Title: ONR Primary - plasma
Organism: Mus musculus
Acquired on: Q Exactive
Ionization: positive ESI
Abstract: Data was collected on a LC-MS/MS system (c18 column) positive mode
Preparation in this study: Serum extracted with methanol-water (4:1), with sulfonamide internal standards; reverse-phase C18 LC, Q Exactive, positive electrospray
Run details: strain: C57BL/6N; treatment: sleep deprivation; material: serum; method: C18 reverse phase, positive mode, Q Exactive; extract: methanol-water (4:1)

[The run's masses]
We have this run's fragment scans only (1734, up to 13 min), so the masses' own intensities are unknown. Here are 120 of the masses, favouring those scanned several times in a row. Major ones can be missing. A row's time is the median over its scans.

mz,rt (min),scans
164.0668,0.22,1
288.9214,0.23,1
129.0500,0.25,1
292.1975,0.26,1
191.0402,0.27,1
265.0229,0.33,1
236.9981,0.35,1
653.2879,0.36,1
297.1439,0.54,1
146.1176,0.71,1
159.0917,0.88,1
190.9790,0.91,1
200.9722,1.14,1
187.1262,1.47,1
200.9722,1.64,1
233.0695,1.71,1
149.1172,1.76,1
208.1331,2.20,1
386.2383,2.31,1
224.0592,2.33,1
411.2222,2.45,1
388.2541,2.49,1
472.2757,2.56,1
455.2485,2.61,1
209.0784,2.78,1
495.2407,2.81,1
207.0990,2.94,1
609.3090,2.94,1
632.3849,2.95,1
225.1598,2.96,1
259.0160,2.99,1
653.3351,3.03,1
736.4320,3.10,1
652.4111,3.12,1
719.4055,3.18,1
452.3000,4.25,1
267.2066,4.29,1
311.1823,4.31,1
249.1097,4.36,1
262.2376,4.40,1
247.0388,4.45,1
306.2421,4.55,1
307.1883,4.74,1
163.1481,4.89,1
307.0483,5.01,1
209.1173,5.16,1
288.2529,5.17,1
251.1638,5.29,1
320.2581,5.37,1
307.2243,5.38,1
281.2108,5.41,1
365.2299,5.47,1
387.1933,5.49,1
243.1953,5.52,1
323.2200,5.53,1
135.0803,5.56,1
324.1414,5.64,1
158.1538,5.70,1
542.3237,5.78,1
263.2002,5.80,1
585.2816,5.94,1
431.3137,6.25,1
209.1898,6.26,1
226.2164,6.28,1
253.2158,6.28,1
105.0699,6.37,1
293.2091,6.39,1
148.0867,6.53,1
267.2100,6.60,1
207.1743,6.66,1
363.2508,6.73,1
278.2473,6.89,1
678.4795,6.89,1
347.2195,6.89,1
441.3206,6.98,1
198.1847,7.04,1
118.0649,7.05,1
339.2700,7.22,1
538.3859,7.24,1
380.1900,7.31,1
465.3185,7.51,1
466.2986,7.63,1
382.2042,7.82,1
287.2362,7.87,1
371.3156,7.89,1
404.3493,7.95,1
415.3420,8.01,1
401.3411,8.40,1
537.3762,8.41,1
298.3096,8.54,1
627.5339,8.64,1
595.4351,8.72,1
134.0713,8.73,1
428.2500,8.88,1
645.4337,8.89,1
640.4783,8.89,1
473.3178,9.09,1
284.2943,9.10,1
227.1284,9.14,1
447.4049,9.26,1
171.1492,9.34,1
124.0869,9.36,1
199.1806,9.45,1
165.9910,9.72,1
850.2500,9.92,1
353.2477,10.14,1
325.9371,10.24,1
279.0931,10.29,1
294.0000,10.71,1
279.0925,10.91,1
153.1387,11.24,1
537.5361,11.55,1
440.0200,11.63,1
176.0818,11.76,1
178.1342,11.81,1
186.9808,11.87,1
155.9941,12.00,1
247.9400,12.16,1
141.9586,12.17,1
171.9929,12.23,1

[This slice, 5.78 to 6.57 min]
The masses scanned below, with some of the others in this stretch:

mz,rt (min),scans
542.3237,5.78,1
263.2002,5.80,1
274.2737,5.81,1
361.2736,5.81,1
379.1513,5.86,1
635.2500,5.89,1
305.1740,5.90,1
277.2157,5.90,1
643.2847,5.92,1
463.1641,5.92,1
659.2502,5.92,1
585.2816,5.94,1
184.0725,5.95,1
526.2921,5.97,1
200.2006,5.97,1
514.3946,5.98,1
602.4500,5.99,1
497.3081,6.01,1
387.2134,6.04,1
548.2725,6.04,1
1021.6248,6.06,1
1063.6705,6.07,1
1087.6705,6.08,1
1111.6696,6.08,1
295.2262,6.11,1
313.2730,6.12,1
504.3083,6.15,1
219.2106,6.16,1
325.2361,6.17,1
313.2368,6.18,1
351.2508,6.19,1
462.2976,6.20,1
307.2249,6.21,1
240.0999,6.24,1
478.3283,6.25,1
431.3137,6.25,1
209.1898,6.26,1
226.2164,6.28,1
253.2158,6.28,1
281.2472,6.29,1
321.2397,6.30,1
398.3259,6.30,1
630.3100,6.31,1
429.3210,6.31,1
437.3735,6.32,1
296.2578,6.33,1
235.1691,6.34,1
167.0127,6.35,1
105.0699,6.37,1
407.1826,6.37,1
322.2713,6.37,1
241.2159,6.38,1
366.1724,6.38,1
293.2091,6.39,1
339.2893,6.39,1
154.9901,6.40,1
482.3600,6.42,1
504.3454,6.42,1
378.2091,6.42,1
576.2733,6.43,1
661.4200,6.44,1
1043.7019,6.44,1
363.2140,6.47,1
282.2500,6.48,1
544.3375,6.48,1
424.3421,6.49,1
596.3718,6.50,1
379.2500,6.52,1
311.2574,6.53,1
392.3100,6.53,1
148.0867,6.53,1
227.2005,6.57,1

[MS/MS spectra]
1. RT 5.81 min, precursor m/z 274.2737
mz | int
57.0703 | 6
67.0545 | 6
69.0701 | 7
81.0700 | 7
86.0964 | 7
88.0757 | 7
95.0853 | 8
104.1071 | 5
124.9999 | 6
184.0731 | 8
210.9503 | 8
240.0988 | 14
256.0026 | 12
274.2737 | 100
By mass alone: 104.1071 C5H14NO+, 88.0757 C4H10NO+, 86.0964 C5H12N+, 69.0701 C5H9+, 67.0545 C5H7+, 57.0703 C4H9+. Often a marker: 104.1071 (choline); isomers are possible. No confident formula. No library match.

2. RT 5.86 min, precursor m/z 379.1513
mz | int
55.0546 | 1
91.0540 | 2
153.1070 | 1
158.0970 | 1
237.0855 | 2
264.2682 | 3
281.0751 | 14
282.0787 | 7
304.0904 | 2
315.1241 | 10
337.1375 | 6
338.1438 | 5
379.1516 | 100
Tentative composition C21H24NaO5+.

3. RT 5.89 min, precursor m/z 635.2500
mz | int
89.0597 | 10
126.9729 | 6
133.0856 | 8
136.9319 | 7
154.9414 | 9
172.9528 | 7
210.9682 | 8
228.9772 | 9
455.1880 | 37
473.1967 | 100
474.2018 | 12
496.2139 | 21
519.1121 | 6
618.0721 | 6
Precursor loses C6H10O5 to 473.1967, C6H12O6 to 455.1880. By mass alone: 133.0856 C6H13O3+, 89.0597 C4H9O2+. No confident formula. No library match.

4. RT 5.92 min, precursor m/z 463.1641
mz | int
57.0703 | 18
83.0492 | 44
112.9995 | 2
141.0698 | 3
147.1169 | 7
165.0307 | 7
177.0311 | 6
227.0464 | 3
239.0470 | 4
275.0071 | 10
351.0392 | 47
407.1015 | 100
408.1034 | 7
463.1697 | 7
Likely formula C20H32O8P2 ([M+H]+, ion C20H33O8P2+).
Possible structures for C20H32O8P2 [M+H]+ (probability): COP1(=O)OCC2(CO1)COP(=O)(Oc1ccc(C(C)(C)C)cc1C(C)(C)C)OC2 (in silico): 16%; not listed: 84%
Fragment ions: 57.0703 C4H9+; 83.0492 C5H7O+; 147.1169 C11H15+; 165.0307 C5H10O4P+; 177.0311 C6H10O4P+; 275.0071 C6H13O8P2+; 351.0392 C12H17O8P2+; 407.1015 C16H25O8P2+ (C4H8 lost); 463.1697 C20H33O8P2+ precursor

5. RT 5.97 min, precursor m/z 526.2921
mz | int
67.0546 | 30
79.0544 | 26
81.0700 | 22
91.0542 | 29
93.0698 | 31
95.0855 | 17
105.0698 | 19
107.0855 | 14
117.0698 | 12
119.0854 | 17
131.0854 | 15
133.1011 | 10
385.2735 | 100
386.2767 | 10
Lipid: LPE 22:6 (C27H44NO7P, [M+H]+).
Fragment ions: 67.0546 C5H7+; 79.0544 C6H7+; 81.0700 C6H9+; 91.0542 C7H7+; 93.0698 C7H9+; 95.0855 C7H11+; 105.0698 C8H9+; 107.0855 C8H11+; 117.0698 C9H9+; 119.0854 C9H11+; 131.0854 C10H11+; 133.1011 C10H13+; 385.2735 C25H37O3+

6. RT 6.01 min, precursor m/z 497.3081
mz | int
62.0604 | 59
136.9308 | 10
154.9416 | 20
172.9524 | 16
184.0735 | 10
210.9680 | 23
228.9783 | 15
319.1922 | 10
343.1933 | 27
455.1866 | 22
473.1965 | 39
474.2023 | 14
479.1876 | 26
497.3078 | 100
By mass alone: 62.0604 C2H8NO+. No confident formula. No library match.

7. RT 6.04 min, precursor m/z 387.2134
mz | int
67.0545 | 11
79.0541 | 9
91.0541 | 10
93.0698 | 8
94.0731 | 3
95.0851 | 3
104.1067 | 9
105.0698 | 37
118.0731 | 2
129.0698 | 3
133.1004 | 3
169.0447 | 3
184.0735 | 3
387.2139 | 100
By mass alone: 129.0698 C10H9+, 105.0698 C8H9+, 104.1067 C5H14NO+, 95.0851 C7H11+, 93.0698 C7H9+, 91.0541 C7H7+, 79.0541 C6H7+, 67.0545 C5H7+. Often a marker: 104.1067 (choline), 91.0541 (benzyl or tropylium); isomers are possible. No confident formula. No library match.

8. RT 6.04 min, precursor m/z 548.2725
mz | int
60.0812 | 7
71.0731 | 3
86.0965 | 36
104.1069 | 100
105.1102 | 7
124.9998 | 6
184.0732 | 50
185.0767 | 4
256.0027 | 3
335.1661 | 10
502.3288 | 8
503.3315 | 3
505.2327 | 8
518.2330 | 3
Comes out with scan 5, and the two masses fit one molecule, C27H44NO7P, as [M+H]+ there and [M+Na]+ here. A weak lead: LPE 22:6, C27H44NO7P, [M+Na]+. A better scan would help confirm this.
Fragment ions: 60.0812 C3H10N+; 86.0965 C5H12N+; 104.1069 C5H14NO+; 505.2327 C25H39NaO7P+ (C2H5N lost)

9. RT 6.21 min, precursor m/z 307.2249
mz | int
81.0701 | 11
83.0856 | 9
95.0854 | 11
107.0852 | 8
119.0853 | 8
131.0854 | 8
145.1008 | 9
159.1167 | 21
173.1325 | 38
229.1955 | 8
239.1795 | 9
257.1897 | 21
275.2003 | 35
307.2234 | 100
By mass alone: 173.1325 C13H17+, 159.1167 C12H15+, 145.1008 C11H13+, 131.0854 C10H11+, 119.0853 C9H11+, 107.0852 C8H11+, 95.0854 C7H11+, 83.0856 C6H11+, 81.0701 C6H9+. No confident formula. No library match.

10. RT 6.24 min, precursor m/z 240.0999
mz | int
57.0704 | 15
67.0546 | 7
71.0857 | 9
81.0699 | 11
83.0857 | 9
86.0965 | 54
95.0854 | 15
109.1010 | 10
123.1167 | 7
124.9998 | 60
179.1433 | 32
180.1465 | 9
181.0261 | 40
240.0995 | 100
Tentative composition C8H19NO5P+.
Fragment ions: 57.0704 C4H9+; 67.0546 C5H7+; 71.0857 C5H11+; 81.0699 C6H9+; 83.0857 C6H11+; 86.0965 C5H12N+; 95.0854 C7H11+; 109.1010 C8H13+; 124.9998 C2H6O4P+; 181.0261 C5H10O5P+ (C3H9N lost); 240.0995 C8H19NO5P+ precursor

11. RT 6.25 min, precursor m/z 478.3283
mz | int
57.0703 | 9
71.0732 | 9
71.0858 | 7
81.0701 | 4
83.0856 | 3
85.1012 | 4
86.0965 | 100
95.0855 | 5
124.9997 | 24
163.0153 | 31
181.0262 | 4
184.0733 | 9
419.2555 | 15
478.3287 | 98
Probably LPC 16:0, C24H50NO7P, as [M+H-H2O]+.
Fragment ions: 57.0703 C4H9+; 71.0858 C5H11+; 86.0965 C5H12N+; 95.0855 C7H11+; 124.9997 C2H6O4P+; 163.0153 C5H8O4P+; 181.0262 C5H10O5P+; 184.0733 C5H15NO4P+; 419.2555 C21H40O6P+ (C3H9N lost); 478.3287 C24H49NO6P+ precursor

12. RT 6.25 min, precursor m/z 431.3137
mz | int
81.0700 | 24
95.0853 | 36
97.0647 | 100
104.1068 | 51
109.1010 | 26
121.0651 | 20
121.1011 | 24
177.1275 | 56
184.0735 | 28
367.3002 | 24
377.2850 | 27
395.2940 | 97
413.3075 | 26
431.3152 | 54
Precursor loses 2 H2O to 395.2940. By mass alone: 121.1011 C9H13+, 121.0651 C8H9O+, 109.1010 C8H13+, 104.1068 C5H14NO+, 97.0647 C6H9O+, 95.0853 C7H11+, 81.0700 C6H9+. Often a marker: 104.1068 (choline); isomers are possible. No confident formula. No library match.

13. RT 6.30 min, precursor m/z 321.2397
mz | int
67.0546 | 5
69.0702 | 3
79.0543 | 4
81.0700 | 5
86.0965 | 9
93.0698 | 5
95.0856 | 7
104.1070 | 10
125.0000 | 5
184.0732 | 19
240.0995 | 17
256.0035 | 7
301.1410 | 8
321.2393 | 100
By mass alone: 104.1070 C5H14NO+, 95.0856 C7H11+, 93.0698 C7H9+, 86.0965 C5H12N+, 81.0700 C6H9+, 79.0543 C6H7+, 69.0702 C5H9+, 67.0546 C5H7+. Often a marker: 104.1070 (choline); isomers are possible. No confident formula. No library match.

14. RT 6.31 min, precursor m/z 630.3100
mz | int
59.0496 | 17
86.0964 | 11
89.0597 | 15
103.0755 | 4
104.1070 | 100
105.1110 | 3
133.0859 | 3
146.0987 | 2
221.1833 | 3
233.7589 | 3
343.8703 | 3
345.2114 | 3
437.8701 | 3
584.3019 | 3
By mass alone: 104.1070 C5H14NO+, 89.0597 C4H9O2+, 86.0964 C5H12N+, 59.0496 C3H7O+. Often a marker: 104.1070 (choline); isomers are possible. No confident formula. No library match.

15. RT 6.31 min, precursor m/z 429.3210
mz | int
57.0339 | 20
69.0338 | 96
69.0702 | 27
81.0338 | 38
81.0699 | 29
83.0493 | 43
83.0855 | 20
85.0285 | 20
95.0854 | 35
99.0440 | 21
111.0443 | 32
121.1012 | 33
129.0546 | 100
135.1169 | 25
Tentatively Sorbitan monooleate, CCCCCCCCC=CCCCCCCCC(=O)OCC(O)C1OCC(O)C1O or a related isomer (C24H44O6, [M+H]+). Likely class: Fatty Acyls.
Possible structures for C24H44O6 [M+H]+ (probability): Sorbitan monooleate, CCCCCCCCC=CCCCCCCCC(=O)OCC(O)C1OCC(O)C1O: 38%; CCCCCCCCC=CCCCCCCCC(=O)OC(CO)C1OCC(O)C1O: 5%; not listed: 57%
Fragment ions: 57.0339 C3H5O+; 69.0338 C4H5O+; 69.0702 C5H9+; 81.0338 C5H5O+; 81.0699 C6H9+; 83.0493 C5H7O+; 83.0855 C6H11+; 85.0285 C4H5O2+; 95.0854 C7H11+; 99.0440 C5H7O2+; 111.0443 C6H7O2+; 121.1012 C9H13+; 129.0546 C6H9O3+; 135.1169 C10H15+

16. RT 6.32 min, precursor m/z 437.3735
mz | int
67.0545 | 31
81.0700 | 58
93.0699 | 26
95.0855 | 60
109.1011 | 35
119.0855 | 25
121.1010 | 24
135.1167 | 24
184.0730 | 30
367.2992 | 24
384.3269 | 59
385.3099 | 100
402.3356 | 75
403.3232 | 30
Precursor loses H2O + NH3 to 402.3356. Formula candidates: C26H49N2O3+ 0.93. If right, neutral C26H48N2O3, [M+H]+. If C26H49N2O3+: assigned ions: 402.3356 C26H44NO2+, 384.3269 C26H42NO+, 135.1167 C10H15+, 121.1010 C9H13+, 119.0855 C9H11+, 109.1011 C8H13+, 95.0855 C7H11+, 93.0699 C7H9+, 81.0700 C6H9+, 67.0545 C5H7+. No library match.

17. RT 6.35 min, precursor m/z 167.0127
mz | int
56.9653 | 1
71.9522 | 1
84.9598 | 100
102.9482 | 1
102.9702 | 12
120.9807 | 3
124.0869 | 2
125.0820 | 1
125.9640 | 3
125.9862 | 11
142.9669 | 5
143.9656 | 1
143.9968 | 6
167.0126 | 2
Likely inorganic or metal-containing ion.

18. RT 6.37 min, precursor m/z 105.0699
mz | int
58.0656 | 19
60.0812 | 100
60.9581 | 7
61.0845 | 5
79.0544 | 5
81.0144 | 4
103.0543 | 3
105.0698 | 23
Tentative composition C8H9+.

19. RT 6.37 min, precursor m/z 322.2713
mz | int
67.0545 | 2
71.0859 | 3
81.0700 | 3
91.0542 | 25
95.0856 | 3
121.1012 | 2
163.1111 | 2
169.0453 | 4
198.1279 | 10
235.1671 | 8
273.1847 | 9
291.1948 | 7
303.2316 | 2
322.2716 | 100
Likely formula C18H37NO2 ([M+Na]+, ion C18H37NNaO2+). Another ion of the same compound would help confirm this.
Fragment ions: 67.0545 C5H7+; 71.0859 C5H11+; 81.0700 C6H9+; 91.0542 C7H7+; 95.0856 C7H11+; 121.1012 C9H13+; 235.1671 C13H24NaO2+ (C5H13N lost); 322.2716 C18H37NNaO2+ precursor

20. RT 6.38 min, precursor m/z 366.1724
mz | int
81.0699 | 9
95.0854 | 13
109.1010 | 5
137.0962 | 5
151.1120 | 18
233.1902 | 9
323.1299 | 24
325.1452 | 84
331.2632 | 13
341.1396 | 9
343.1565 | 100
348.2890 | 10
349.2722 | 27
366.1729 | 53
By mass alone: 151.1120 C10H15O+, 137.0962 C9H13O+, 109.1010 C8H13+, 95.0854 C7H11+, 81.0699 C6H9+. No confident formula. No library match.

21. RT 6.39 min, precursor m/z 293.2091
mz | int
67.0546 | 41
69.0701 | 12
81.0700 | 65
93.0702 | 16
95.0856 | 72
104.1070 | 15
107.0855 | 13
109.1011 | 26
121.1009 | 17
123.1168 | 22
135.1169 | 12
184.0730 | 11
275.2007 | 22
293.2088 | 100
By mass alone: 123.1168 C9H15+, 121.1009 C9H13+, 109.1011 C8H13+, 107.0855 C8H11+, 104.1070 C5H14NO+, 95.0856 C7H11+, 93.0702 C7H9+, 81.0700 C6H9+, 69.0701 C5H9+, 67.0546 C5H7+. Often a marker: 104.1070 (choline); isomers are possible. No confident formula. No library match.

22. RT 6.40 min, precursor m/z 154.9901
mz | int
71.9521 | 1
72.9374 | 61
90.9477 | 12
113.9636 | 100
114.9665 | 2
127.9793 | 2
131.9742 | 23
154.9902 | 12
Likely inorganic or metal-containing ion.

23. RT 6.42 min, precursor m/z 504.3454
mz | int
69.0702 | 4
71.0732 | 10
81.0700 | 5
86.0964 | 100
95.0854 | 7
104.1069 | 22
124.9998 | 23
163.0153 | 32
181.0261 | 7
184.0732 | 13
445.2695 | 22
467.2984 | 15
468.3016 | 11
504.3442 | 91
Tentative composition C26H51NO6P+.
Fragment ions: 69.0702 C5H9+; 81.0700 C6H9+; 86.0964 C5H12N+; 95.0854 C7H11+; 104.1069 C5H14NO+; 124.9998 C2H6O4P+; 163.0153 C5H8O4P+; 181.0261 C5H10O5P+; 184.0732 C5H15NO4P+; 445.2695 C23H42O6P+ (C3H9N lost); 468.3016 C26H45O5P+•; 504.3442 C26H51NO6P+ precursor

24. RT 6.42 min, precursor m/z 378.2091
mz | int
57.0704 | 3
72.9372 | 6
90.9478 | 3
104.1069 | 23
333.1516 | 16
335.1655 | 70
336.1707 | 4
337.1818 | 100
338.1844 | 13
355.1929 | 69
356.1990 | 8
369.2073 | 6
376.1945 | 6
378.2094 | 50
Precursor loses C2H7N to 333.1516. By mass alone: 104.1069 C5H14NO+. Often a marker: 104.1069 (choline); isomers are possible. No confident formula. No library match.

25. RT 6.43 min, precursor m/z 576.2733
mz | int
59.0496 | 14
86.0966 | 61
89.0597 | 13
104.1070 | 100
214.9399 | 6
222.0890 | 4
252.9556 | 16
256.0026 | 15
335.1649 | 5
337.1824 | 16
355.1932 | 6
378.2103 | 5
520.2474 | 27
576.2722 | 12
By mass alone: 104.1070 C5H14NO+, 89.0597 C4H9O2+, 86.0966 C5H12N+, 59.0496 C3H7O+. Often a marker: 104.1070 (choline), 86.0966 (leucine or isoleucine immonium); isomers are possible. No confident formula. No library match.

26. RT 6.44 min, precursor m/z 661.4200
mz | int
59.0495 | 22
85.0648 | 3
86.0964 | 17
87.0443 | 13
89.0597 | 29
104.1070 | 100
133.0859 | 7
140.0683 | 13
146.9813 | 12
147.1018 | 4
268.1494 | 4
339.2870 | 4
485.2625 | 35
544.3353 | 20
By mass alone: 133.0859 C6H13O3+, 104.1070 C5H14NO+, 89.0597 C4H9O2+, 87.0443 C4H7O2+, 86.0964 C5H12N+, 59.0495 C3H7O+. Often a marker: 104.1070 (choline), 89.0597 (polyethylene glycol unit), 86.0964 (leucine or isoleucine immonium); isomers are possible. No confident formula. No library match.

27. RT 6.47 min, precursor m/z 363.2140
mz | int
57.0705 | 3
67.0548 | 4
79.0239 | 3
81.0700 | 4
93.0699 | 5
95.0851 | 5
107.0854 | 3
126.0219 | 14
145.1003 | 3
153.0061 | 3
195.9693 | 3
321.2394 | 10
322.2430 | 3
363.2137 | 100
Tentative composition C19H32NaO5+. Another ion of the same compound would help confirm this.

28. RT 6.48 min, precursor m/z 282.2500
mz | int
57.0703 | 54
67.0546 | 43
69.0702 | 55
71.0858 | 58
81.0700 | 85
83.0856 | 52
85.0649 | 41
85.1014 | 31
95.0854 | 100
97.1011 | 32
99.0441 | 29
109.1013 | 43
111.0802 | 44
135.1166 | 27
By mass alone: 85.1014 C6H13+, 81.0700 C6H9+, 71.0858 C5H11+, 69.0702 C5H9+, 67.0546 C5H7+, 57.0703 C4H9+. No confident formula. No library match.

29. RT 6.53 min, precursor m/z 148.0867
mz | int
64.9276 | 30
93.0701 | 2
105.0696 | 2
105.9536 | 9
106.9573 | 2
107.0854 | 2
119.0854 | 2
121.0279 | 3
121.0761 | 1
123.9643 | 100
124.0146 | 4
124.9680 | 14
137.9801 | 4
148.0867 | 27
Tentative composition C8H10N3+. This spectrum alone may not be enough to confirm it. Much of the strong signal is not assigned to this ion.

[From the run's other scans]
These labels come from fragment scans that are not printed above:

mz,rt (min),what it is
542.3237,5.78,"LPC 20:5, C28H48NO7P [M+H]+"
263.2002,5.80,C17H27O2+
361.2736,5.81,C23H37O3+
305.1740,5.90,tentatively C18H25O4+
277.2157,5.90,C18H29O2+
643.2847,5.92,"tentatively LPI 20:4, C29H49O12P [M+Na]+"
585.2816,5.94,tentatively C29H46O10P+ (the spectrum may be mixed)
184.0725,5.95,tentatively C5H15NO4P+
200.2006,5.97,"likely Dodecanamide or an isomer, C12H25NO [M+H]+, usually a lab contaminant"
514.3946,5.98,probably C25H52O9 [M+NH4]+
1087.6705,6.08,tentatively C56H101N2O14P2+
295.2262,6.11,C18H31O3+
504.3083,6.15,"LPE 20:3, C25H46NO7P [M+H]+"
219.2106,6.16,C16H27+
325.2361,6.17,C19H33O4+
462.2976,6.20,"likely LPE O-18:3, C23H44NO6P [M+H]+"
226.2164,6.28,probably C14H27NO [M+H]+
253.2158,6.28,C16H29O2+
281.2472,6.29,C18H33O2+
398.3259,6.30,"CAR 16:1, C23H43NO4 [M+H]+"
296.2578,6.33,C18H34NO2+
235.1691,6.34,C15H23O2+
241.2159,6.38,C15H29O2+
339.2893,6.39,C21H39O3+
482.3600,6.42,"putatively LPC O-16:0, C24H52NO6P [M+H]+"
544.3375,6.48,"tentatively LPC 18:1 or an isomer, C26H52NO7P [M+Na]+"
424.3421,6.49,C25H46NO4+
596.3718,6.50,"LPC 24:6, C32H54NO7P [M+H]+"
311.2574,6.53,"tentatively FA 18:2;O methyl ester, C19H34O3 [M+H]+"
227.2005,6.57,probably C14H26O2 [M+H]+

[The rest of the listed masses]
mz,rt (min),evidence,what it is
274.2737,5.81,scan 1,not assigned
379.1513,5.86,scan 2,tentatively C21H24NaO5+
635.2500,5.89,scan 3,not assigned
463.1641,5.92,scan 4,probably C20H32O8P2 [M+H]+
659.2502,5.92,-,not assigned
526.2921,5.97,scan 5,"LPE 22:6, C27H44NO7P [M+H]+"
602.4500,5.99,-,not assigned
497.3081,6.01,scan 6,not assigned
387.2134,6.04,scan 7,not assigned
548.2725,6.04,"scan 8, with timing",probably [M+Na]+ of the molecule that gives 526.2921 (LPE 22:6)
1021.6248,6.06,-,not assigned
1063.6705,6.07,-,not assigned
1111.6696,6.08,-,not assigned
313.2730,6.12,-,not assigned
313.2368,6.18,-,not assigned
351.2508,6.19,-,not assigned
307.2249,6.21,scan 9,not assigned
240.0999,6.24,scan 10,tentatively C8H19NO5P+
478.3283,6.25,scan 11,"likely LPC 16:0, C24H50NO7P [M+H-H2O]+"
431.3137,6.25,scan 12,not assigned
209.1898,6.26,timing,probably [M+H-NH3]+ of the molecule that gives 226.2164 (C14H27NO)
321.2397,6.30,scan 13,not assigned
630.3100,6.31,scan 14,not assigned
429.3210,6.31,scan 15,"tentatively Sorbitan monooleate or an isomer, C24H44O6 [M+H]+, usually a lab contaminant"
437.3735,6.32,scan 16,not assigned
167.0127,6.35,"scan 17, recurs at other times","probably an inorganic or metal-containing ion (perhaps background, or a peak's tail)"
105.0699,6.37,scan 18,tentatively C8H9+
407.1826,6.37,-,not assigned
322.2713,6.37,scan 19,probably C18H37NO2 [M+Na]+
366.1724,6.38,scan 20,not assigned
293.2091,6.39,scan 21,not assigned
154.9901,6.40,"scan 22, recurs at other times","probably an inorganic or metal-containing ion (perhaps background, or a peak's tail)"
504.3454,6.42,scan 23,tentatively C26H51NO6P+
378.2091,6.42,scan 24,not assigned
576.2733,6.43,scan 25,not assigned
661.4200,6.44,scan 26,not assigned
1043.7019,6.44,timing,probably [2M+H]+ of the molecule that gives 544.3375 (tentatively LPC 18:1 or an isomer)
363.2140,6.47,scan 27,tentatively C19H32NaO5+
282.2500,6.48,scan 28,not assigned
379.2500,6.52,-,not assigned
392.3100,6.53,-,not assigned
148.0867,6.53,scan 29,tentatively C8H10N3+ (the spectrum may be mixed)

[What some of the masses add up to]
- At 5.97 min, 2 masses probably come from one molecule, LPE 22:6 (C27H44NO7P): 526.2921 [M+H]+ and 548.2725 [M+Na]+.
- At 6.28 min, 2 masses probably come from one molecule, C14H27NO: 226.2164 [M+H]+ and 209.1898 [M+H-NH3]+.
- At 6.48 min, 2 masses probably come from one molecule, tentatively LPC 18:1 or an isomer (C26H52NO7P): 544.3375 [M+Na]+ and 1043.7019 [2M+H]+.